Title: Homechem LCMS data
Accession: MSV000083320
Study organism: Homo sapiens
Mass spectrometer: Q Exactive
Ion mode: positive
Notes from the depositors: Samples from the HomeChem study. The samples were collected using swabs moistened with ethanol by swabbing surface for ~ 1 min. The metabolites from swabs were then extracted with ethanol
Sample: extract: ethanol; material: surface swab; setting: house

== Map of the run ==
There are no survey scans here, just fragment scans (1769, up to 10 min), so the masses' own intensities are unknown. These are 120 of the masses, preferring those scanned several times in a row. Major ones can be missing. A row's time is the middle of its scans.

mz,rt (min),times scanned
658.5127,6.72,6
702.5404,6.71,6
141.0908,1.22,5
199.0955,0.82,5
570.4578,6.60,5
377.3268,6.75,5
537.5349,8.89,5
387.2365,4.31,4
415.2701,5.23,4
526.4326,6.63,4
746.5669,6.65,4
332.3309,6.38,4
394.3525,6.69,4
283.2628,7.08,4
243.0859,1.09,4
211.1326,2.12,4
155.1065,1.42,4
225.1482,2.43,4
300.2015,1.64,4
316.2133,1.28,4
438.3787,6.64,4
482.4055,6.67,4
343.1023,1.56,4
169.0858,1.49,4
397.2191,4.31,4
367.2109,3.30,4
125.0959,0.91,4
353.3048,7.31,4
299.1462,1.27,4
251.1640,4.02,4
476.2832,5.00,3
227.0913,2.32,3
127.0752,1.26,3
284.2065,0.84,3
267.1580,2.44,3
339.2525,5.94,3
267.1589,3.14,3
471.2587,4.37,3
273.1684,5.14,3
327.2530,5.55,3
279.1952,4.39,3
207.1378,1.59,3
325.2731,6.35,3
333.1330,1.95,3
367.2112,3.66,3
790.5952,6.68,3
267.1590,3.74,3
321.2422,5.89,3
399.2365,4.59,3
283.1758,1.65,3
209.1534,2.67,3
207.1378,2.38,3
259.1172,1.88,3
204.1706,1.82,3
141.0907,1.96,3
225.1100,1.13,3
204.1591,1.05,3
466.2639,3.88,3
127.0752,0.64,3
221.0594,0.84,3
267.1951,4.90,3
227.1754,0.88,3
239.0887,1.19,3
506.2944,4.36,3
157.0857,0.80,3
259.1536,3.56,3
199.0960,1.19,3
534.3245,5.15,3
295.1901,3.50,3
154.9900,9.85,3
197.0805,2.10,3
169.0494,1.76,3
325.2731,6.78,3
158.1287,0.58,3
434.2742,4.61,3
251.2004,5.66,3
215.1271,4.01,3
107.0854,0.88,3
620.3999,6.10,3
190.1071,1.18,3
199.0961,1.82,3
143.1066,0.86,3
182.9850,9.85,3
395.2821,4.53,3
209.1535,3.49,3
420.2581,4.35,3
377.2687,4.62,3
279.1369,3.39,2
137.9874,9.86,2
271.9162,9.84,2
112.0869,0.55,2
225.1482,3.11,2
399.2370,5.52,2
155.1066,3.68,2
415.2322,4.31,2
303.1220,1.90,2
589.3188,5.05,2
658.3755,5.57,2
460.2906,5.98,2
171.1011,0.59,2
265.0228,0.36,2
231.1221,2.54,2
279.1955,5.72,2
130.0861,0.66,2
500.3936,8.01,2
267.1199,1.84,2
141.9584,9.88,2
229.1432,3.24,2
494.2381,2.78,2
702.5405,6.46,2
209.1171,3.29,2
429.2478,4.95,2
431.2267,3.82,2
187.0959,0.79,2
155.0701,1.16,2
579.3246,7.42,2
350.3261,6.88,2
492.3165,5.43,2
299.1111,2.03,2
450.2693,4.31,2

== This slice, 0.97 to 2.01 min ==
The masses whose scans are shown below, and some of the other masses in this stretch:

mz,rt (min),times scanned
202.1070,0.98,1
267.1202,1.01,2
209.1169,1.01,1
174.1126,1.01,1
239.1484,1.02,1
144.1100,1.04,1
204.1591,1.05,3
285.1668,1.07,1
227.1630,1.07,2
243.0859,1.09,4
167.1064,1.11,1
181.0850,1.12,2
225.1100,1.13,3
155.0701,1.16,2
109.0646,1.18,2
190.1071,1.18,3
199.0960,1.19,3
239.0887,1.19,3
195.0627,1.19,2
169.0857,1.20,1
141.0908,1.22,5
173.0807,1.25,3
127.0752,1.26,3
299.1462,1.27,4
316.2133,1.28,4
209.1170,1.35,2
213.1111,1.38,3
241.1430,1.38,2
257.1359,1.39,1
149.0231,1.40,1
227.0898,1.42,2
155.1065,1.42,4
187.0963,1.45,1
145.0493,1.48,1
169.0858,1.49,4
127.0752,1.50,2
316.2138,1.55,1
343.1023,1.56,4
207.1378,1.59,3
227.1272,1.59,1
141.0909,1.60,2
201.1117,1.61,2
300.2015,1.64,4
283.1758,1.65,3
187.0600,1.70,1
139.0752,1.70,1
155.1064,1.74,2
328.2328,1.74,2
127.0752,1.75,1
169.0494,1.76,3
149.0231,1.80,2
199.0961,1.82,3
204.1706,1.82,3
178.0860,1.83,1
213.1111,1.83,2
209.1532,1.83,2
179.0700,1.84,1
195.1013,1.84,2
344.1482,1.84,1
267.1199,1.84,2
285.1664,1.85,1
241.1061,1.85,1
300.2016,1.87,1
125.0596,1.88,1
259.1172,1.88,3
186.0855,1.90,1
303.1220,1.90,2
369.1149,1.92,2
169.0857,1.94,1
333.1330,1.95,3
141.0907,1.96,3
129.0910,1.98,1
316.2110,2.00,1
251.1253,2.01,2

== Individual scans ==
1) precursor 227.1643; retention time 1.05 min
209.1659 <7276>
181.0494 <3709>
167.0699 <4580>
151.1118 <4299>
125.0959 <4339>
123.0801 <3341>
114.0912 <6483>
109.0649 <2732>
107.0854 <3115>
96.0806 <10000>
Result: Best ion formula, uncertain: C13H23O3+.
Assigned peaks: 107.0854 = C8H11+; 109.0649 = C7H9O+; 151.1118 = C10H15O+

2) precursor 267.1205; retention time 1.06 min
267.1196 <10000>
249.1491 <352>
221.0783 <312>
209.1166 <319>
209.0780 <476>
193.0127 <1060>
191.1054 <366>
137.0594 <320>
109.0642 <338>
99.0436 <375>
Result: Best ion formula, uncertain: C12H20NaO5+.
Structure candidates for C12H20O5 [M+Na]+, most likely first: diethyl 2-butyl-3-oxobutanedioate, CCCCC(C(=O)OCC)C(=O)C(=O)OCC (0.38); other (0.62)
Assigned peaks: 99.0436 = C5H7O2+; 109.0642 = C7H9O+; 137.0594 = C8H9O2+; 191.1054 = C12H15O2+; 209.0780 = C9H14NaO4+; 209.1166 = C12H17O3+; 221.0783 = C10H14NaO4+; 267.1196 = precursor

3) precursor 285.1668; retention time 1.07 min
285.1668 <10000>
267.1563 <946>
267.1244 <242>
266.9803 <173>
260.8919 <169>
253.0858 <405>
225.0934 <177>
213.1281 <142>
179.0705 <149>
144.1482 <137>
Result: Best ion formula, uncertain: C13H26NaO5+.

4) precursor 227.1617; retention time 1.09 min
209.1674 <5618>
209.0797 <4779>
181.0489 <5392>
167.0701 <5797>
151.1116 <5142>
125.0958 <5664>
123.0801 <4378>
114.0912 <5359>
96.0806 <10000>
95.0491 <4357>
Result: Not annotated.

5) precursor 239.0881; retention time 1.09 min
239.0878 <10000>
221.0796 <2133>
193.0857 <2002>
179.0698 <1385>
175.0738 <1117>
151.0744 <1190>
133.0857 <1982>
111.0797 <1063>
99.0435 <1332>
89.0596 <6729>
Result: Likely formula C10H16O5 ([M+Na]+, ion C10H16NaO5+).
Assigned peaks: 89.0596 = C4H9O2+; 99.0435 = C5H7O2+; 111.0797 = C7H11O+; 133.0857 = C6H13O3+; 151.0744 = C9H11O2+; 175.0738 = C9H12NaO2+; 179.0698 = C10H11O3+; 239.0878 = precursor

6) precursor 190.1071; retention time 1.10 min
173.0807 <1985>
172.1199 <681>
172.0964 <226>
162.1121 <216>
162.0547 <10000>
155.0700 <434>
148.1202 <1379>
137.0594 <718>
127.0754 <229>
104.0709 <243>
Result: Best ion formula, uncertain: C8H16NO4+. This scan alone may not settle the call.

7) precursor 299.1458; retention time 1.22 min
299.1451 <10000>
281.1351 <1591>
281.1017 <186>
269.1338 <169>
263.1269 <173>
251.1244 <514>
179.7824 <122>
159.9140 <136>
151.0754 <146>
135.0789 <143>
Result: Composition C13H24NaO6+; not identified further. This scan alone may not settle the call.
Assigned peaks: 151.0754 = C9H11O2+; 251.1244 = C12H20NaO4+; 281.1351 = C13H22NaO5+; 299.1451 = precursor

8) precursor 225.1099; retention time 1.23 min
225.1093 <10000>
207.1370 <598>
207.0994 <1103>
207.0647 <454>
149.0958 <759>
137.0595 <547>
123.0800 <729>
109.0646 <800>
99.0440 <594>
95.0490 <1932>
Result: Best ion formula, uncertain: C10H18NaO4+. This ion alone may not settle the call.
Assigned peaks: 95.0490 = C6H7O+; 99.0440 = C5H7O2+; 109.0646 = C7H9O+; 137.0595 = C8H9O2+; 149.0958 = C10H13O+; 207.0994 = C10H16NaO3+; 225.1093 = precursor

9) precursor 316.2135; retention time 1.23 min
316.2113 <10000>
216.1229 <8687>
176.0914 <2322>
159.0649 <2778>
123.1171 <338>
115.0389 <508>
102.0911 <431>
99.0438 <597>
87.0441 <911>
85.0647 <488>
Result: [M+H]+ of C16H29NO5; best candidate, uncertain: COC(=O)CCC(=O)OCCN1C(C)(C)CC(O)CC1(C)C.
Structure candidates for C16H29NO5 [M+H]+, most likely first: COC(=O)CCC(=O)OCCN1C(C)(C)CC(O)CC1(C)C (0.65); C=C(CC(=O)OC)OOCCN1C(C)(C)CC(O)CC1(C)C (0.06); COC(=O)CCC(=O)OCCN1C(C)(C)CCC(O)C1(C)C (0.03); other (0.26)
Assigned peaks: 85.0647 = C5H9O+; 87.0441 = C4H7O2+; 99.0438 = C5H7O2+; 102.0911 = C5H12NO+; 115.0389 = C5H7O3+; 159.0649 = C7H11O4+; 176.0914 = C7H14NO4+; 216.1229 = C10H18NO4+; 316.2113 = precursor

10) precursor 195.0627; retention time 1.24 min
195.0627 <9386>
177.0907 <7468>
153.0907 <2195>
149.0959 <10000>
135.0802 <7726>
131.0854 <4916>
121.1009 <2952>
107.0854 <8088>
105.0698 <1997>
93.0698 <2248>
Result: Best ion formula, uncertain: C8H12NaO4+.

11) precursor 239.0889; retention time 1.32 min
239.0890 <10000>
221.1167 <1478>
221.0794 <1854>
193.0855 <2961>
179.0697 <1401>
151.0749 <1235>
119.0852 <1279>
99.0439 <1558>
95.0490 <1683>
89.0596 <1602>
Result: Likely formula C10H16O5 ([M+Na]+, ion C10H16NaO5+).
Assigned peaks: 89.0596 = C4H9O2+; 95.0490 = C6H7O+; 99.0439 = C5H7O2+; 119.0852 = C9H11+; 151.0749 = C9H11O2+; 179.0697 = C10H11O3+; 221.0794 = C10H14NaO4+; 239.0890 = precursor

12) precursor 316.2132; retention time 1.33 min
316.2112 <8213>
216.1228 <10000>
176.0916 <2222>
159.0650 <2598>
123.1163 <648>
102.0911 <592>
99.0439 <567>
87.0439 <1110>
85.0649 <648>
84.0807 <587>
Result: [M+H]+ of C16H29NO5; best candidate, uncertain: COC(=O)CCC(=O)OCCN1C(C)(C)CC(O)CC1(C)C.
Structure candidates for C16H29NO5 [M+H]+, most likely first: COC(=O)CCC(=O)OCCN1C(C)(C)CC(O)CC1(C)C (0.66); C=C(CC(=O)OC)OOCCN1C(C)(C)CC(O)CC1(C)C (0.06); COC(=O)CCC(=O)OCCN1C(C)(C)CCC(O)C1(C)C (0.03); other (0.25)
Assigned peaks: 84.0807 = C5H10N+; 85.0649 = C5H9O+; 87.0439 = C4H7O2+; 99.0439 = C5H7O2+; 102.0911 = C5H12NO+; 123.1163 = C9H15+; 159.0650 = C7H11O4+; 176.0916 = C7H14NO4+; 216.1228 = C10H18NO4+; 316.2112 = precursor

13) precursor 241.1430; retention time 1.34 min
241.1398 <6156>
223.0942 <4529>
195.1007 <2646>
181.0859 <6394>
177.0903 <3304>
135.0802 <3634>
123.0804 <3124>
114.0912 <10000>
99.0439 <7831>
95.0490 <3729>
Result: Best ion formula, uncertain: C13H21O4+. This scan alone may not settle the call.
Structure candidates for C13H20O4 [M+H]+, most likely first: 2,5,9,11-tetramethyl-1,7-dioxaspiro[5.5]undecane-4,10-dione, CC1CC(=O)C(C)C2(OCC(C)C(=O)C2C)O1 (0.07); 9-hydroxy-3-methyl-8-oxo-dodec-trans-6-en-4-olide, CCCC(O)C(=O)C=CCC1OC(=O)CC1C (0.03); other (0.90)
Assigned peaks: 95.0490 = C6H7O+; 99.0439 = C5H7O2+; 177.0903 = C11H13O2+; 181.0859 = C10H13O3+; 195.1007 = C11H15O3+

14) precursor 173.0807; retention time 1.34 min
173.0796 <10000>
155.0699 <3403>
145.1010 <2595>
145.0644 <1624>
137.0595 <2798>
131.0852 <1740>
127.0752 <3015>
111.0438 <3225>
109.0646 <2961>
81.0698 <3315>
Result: Likely formula C8H12O4 ([M+H]+, ion C8H13O4+).
Assigned peaks: 81.0698 = C6H9+; 109.0646 = C7H9O+; 111.0438 = C6H7O2+; 127.0752 = C7H11O2+; 137.0595 = C8H9O2+; 155.0699 = C8H11O3+; 173.0796 = precursor

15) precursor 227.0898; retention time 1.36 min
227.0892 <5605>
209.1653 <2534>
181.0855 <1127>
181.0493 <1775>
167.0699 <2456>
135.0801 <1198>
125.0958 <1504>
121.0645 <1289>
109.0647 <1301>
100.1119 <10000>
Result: Losses from the precursor: CH2O2 to 181.0855, C2H4O2 to 167.0699.

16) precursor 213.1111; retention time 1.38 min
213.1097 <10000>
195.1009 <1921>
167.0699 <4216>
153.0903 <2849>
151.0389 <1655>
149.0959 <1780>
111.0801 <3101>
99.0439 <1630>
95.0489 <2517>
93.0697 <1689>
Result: Losses from the precursor: H2O to 195.1009, C2H6O to 167.0699, C2H4O2 to 153.0903, CH2O2 + H2O to 149.0959. Low-mass fragments fit 93.0697 C7H9+.

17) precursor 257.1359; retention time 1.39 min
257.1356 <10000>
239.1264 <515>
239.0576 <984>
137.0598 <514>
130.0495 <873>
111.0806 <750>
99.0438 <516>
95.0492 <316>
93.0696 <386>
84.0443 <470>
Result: Best ion formula, uncertain: C11H22NaO5+. This scan alone may not settle the call.
Assigned peaks: 93.0696 = C7H9+; 95.0492 = C6H7O+; 99.0438 = C5H7O2+; 111.0806 = C7H11O+; 137.0598 = C8H9O2+; 239.1264 = C11H20NaO4+; 257.1356 = precursor

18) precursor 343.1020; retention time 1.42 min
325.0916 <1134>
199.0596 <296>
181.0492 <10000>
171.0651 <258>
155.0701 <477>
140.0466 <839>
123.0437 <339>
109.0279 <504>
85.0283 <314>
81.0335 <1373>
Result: Tentatively COc1cc(C(=O)OCC2OC(O)C(O)C(O)C2O)cc(OC)c1O or a related isomer (C15H20O10, [M+H-H2O]+).
Assigned peaks: 81.0335 = C5H5O+; 109.0279 = C6H5O2+; 155.0701 = C8H11O3+; 181.0492 = C9H9O4+; 325.0916 = C15H17O8+

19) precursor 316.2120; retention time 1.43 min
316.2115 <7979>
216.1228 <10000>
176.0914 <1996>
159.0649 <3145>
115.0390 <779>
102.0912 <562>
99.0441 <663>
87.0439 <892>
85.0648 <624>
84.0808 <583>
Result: [M+H]+ of C16H29NO5; best candidate, uncertain: COC(=O)CCC(=O)OCCN1C(C)(C)CC(O)CC1(C)C.
Structure candidates for C16H29NO5 [M+H]+, most likely first: COC(=O)CCC(=O)OCCN1C(C)(C)CC(O)CC1(C)C (0.66); C=C(CC(=O)OC)OOCCN1C(C)(C)CC(O)CC1(C)C (0.06); COC(=O)CCC(=O)OCCN1C(C)(C)CCC(O)C1(C)C (0.03); other (0.25)
Assigned peaks: 84.0808 = C5H10N+; 85.0648 = C5H9O+; 87.0439 = C4H7O2+; 99.0441 = C5H7O2+; 102.0912 = C5H12NO+; 115.0390 = C5H7O3+; 159.0649 = C7H11O4+; 176.0914 = C7H14NO4+; 216.1228 = C10H18NO4+; 316.2115 = precursor

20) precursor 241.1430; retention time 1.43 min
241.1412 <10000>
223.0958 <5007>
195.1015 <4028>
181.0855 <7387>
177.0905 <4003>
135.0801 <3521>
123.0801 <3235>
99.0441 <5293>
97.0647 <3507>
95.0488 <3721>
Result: Losses from the precursor: C2H6O to 195.1015. Low-mass fragments fit 99.0441 C5H7O2+.

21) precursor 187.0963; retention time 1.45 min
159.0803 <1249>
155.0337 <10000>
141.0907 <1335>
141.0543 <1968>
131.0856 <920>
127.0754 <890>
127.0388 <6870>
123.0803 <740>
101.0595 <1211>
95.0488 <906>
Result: Likely formula C9H14O4 ([M+H]+, ion C9H15O4+).
Assigned peaks: 95.0488 = C6H7O+; 101.0595 = C5H9O2+; 127.0388 = C6H7O3+; 127.0754 = C7H11O2+; 141.0543 = C7H9O3+; 141.0907 = C8H13O2+

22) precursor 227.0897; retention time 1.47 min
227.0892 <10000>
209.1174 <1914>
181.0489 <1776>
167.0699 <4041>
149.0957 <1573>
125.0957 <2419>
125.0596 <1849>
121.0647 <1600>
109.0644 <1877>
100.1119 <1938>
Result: Losses from the precursor: C2H6O to 181.0489.

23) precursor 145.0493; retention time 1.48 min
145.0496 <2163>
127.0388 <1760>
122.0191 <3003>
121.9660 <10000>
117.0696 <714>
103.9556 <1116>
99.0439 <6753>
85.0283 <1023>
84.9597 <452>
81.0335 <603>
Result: Composition C6H9O4+; not identified further.

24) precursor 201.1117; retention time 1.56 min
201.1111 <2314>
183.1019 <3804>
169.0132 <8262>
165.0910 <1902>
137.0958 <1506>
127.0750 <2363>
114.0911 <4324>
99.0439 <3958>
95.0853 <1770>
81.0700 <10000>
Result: Best ion formula, uncertain: C10H17O4+.
Assigned peaks: 81.0700 = C6H9+; 95.0853 = C7H11+; 99.0439 = C5H7O2+; 127.0750 = C7H11O2+; 137.0958 = C9H13O+; 165.0910 = C10H13O2+; 183.1019 = C10H15O3+; 201.1111 = precursor

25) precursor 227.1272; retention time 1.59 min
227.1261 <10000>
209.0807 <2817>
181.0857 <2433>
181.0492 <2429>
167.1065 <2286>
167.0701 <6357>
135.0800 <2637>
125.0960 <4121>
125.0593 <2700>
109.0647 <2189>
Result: Likely formula C12H18O4 ([M+H]+, ion C12H19O4+). This scan alone may not settle the call.
Assigned peaks: 109.0647 = C7H9O+; 125.0593 = C7H9O2+; 167.0701 = C9H11O3+; 167.1065 = C10H15O2+; 181.0857 = C10H13O3+; 227.1261 = precursor

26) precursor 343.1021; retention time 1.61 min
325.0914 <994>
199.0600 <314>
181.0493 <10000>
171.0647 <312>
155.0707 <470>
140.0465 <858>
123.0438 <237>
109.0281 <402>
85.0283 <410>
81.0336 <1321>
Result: Tentatively COc1cc(C(=O)OCC2OC(O)C(O)C(O)C2O)cc(OC)c1O or a related isomer (C15H20O10, [M+H-H2O]+). Class: Tannins.
Assigned peaks: 81.0336 = C5H5O+; 85.0283 = C4H5O2+; 109.0281 = C6H5O2+; 155.0707 = C8H11O3+; 181.0493 = C9H9O4+; 325.0914 = C15H17O8+

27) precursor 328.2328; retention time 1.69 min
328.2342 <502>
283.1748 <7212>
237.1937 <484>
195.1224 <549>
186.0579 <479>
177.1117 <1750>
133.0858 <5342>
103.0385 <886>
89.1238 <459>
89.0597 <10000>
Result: [M+NH4]+ of C14H30O7; best candidate, uncertain: CCOCCOCCOCCOCCOCCOCCO. Class: Organooxygen compounds.
Structure candidates for C14H30O7 [M+NH4]+, most likely first: CCOCCOCCOCCOCCOCCOCCO (0.62); other (0.38)
Assigned peaks: 89.0597 = C4H9O2+; 103.0385 = C4H7O3+; 133.0858 = C6H13O3+; 177.1117 = C8H17O4+; 195.1224 = C8H19O5+; 283.1748 = C12H27O7+; 328.2342 = precursor

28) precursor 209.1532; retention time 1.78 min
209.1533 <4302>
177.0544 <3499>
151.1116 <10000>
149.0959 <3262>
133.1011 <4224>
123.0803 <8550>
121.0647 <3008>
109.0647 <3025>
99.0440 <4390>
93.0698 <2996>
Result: Likely formula C13H20O2 ([M+H]+, ion C13H21O2+).
Assigned peaks: 93.0698 = C7H9+; 99.0440 = C5H7O2+; 109.0647 = C7H9O+; 121.0647 = C8H9O+; 133.1011 = C10H13+; 149.0959 = C10H13O+; 151.1116 = C10H15O+; 209.1533 = precursor

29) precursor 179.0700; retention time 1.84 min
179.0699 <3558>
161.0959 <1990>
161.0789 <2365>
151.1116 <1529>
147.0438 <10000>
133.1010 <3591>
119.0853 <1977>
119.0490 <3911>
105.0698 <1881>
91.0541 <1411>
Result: Tentatively Methyl 4-hydroxycinnamate, COC(=O)C=Cc1ccc(O)cc1 or a related isomer (C10H10O3, [M+H]+).
Structure candidates for C10H10O3 [M+H]+, most likely first: Methyl 4-hydroxycinnamate, COC(=O)C=Cc1ccc(O)cc1 (0.34); Coniferyl aldehyde, COc1cc(C=CC=O)ccc1O (0.07); other (0.59)
Assigned peaks: 91.0541 = C7H7+; 105.0698 = C8H9+; 119.0490 = C8H7O+; 147.0438 = C9H7O2+; 179.0699 = precursor

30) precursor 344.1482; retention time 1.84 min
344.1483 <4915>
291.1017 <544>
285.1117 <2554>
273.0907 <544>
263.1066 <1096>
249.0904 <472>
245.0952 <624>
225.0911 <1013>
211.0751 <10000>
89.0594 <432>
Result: Best ion formula, uncertain: C19H22NO5+.
Assigned peaks: 211.0751 = C14H11O2+; 225.0911 = C15H13O2+; 245.0952 = C18H13O+; 249.0904 = C17H13O2+; 263.1066 = C18H15O2+; 273.0907 = C19H13O2+; 285.1117 = C17H17O4+; 291.1017 = C19H15O3+; 344.1483 = precursor

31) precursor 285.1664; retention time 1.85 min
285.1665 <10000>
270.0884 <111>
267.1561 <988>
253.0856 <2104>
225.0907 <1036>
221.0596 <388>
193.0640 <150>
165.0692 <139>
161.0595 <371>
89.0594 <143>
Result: Losses from the precursor: H2O to 267.1561. Low-mass fragments fit 89.0594 C4H9O2+.

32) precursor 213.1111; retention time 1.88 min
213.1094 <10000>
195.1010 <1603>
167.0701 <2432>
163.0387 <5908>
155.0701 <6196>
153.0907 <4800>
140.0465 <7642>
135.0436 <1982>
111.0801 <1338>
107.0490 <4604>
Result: Losses from the precursor: H2O to 195.1010, C2H6O to 167.0701, C2H4O2 to 153.0907.

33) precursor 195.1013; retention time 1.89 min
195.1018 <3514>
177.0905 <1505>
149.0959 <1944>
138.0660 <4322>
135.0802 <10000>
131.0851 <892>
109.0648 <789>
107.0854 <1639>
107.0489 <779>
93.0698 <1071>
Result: Likely formula C11H14O3 ([M+H]+, ion C11H15O3+).
Assigned peaks: 93.0698 = C7H9+; 107.0489 = C7H7O+; 107.0854 = C8H11+; 109.0648 = C7H9O+; 131.0851 = C10H11+; 149.0959 = C10H13O+; 177.0905 = C11H13O2+; 195.1018 = precursor

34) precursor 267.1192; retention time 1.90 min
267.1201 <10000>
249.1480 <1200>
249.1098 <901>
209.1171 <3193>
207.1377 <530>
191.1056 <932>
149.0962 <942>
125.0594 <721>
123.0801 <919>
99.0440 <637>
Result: Likely formula C12H20O5 ([M+Na]+, ion C12H20NaO5+).
Assigned peaks: 99.0440 = C5H7O2+; 125.0594 = C7H9O2+; 149.0962 = C10H13O+; 191.1056 = C12H15O2+; 209.1171 = C12H17O3+; 249.1098 = C12H18NaO4+; 267.1201 = precursor

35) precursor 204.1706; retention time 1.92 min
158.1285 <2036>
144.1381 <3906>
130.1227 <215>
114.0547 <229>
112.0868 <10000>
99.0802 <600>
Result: Best ion formula, uncertain: C9H22N3O2+.
Structure candidates for C9H21N3O2 [M+H]+, most likely first: 2-(4,4-diethoxybutyl)guanidine, CCOC(CCCN=C(N)N)OCC (0.42); other (0.58)
Assigned peaks: 99.0802 = C6H11O+; 112.0868 = C5H10N3+; 144.1381 = C8H18NO+; 158.1285 = C7H16N3O+

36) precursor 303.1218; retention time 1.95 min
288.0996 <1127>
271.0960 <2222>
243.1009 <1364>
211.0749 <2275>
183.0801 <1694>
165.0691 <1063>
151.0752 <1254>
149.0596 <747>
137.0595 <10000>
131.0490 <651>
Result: Likely formula C17H18O5 ([M+H]+, ion C17H19O5+). This scan alone may not settle the call.
Assigned peaks: 131.0490 = C9H7O+; 137.0595 = C8H9O2+; 149.0596 = C9H9O2+; 151.0752 = C9H11O2+; 165.0691 = C13H9+; 183.0801 = C13H11O+; 211.0749 = C14H11O2+; 243.1009 = C15H15O3+; 271.0960 = C16H15O4+; 288.0996 = C16H16O5+•

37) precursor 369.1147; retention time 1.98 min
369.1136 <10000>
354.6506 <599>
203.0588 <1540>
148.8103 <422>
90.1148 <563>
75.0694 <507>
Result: Best ion formula, uncertain: C15H22NaO9+. This scan alone may not settle the call.

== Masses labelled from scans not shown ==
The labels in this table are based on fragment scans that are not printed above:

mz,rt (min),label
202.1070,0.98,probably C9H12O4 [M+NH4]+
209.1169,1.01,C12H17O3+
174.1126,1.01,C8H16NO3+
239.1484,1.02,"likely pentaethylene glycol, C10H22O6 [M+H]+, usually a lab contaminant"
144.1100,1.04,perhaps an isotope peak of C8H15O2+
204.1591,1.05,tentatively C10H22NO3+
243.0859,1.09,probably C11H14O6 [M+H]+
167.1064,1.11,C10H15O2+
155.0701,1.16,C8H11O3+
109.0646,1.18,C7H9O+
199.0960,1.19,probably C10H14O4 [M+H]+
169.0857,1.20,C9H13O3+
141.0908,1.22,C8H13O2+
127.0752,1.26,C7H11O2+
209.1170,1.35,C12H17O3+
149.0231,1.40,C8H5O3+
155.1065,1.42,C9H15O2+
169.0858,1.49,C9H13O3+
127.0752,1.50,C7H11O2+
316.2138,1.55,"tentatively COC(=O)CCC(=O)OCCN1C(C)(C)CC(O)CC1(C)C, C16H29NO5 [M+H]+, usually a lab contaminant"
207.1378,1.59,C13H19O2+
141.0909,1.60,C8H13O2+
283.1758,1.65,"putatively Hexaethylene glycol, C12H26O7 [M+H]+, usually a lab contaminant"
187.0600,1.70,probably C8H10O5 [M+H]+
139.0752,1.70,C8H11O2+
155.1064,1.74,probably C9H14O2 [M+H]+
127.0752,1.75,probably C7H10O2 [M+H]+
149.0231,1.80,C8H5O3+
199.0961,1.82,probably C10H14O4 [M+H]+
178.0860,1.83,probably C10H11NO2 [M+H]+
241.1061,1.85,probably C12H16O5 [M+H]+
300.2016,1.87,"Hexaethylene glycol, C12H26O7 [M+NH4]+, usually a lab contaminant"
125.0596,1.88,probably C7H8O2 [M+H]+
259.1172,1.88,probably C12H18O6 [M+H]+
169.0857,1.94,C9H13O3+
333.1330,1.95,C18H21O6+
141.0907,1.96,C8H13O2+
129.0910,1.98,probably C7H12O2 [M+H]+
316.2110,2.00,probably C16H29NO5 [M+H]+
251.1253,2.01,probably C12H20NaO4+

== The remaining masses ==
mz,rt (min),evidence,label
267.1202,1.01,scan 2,tentatively C12H20NaO5+
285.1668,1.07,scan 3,tentatively C13H26NaO5+
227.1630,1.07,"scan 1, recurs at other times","tentatively C13H23O3+ (perhaps background, or a peak's tail)"
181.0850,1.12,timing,probably [M+H-2H2O]+ of the molecule that gives 239.0887 (C10H16O5)
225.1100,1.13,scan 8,tentatively C10H18NaO4+
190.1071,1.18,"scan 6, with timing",probably [M+NH4]+ of the molecule that gives 173.0807 (C8H12O4)
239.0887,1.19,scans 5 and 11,probably C10H16O5 [M+Na]+
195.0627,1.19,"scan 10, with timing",probably [M+Na]+ of the molecule that gives 173.0807 (C8H12O4)
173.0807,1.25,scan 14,probably C8H12O4 [M+H]+
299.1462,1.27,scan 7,probably C13H24NaO6+
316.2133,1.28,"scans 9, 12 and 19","tentatively COC(=O)CCC(=O)OCCN1C(C)(C)CC(O)CC1(C)C, C16H29NO5 [M+H]+, usually a lab contaminant"
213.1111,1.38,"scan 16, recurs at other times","no label (perhaps background, or a peak's tail)"
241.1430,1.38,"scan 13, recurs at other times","tentatively C13H21O4+ (perhaps background, or a peak's tail)"
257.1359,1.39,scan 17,tentatively C11H22NaO5+
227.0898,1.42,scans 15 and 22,no label
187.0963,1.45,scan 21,probably C9H14O4 [M+H]+
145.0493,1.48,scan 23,probably C6H9O4+
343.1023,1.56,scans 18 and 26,"tentatively COc1cc(C(=O)OCC2OC(O)C(O)C(O)C2O)cc(OC)c1O or an isomer, C15H20O10 [M+H-H2O]+"
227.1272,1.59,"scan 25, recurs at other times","probably C12H18O4 [M+H]+ (perhaps background, or a peak's tail)"
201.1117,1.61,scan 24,tentatively C10H17O4+
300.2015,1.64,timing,"probably [M+NH4]+ of the molecule that gives 283.1758 (putatively Hexaethylene glycol), usually a lab contaminant"
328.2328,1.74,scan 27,"tentatively CCOCCOCCOCCOCCOCCOCCO, C14H30O7 [M+NH4]+, usually a lab contaminant"
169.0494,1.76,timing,probably [M+H-H2O]+ of the molecule that gives 187.0600 (C8H10O5)
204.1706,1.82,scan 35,tentatively C9H22N3O2+
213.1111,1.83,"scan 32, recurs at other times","no label (perhaps background, or a peak's tail)"
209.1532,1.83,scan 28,probably C13H20O2 [M+H]+
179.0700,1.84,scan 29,"tentatively Methyl 4-hydroxycinnamate or an isomer, C10H10O3 [M+H]+"
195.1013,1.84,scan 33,probably C11H14O3 [M+H]+
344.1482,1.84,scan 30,tentatively C19H22NO5+
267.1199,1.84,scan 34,probably C12H20O5 [M+Na]+
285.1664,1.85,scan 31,no label
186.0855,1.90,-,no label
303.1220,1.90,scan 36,probably C17H18O5 [M+H]+
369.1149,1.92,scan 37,tentatively C15H22NaO9+

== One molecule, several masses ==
- At 1.19 min, 2 masses probably come from one molecule, C10H16O5: 239.0887 [M+Na]+ and 181.0850 [M+H-2H2O]+.
- At 1.25 min, 3 masses probably come from one molecule, C8H12O4: 173.0807 [M+H]+, 195.0627 [M+Na]+ and 190.1071 [M+NH4]+.
- At 1.65 min, 2 masses probably come from one molecule, putatively Hexaethylene glycol (C12H26O7), usually a lab contaminant: 283.1758 [M+H]+ and 300.2015 [M+NH4]+.
- At 1.70 min, 2 masses probably come from one molecule, C8H10O5: 187.0600 [M+H]+ and 169.0494 [M+H-H2O]+.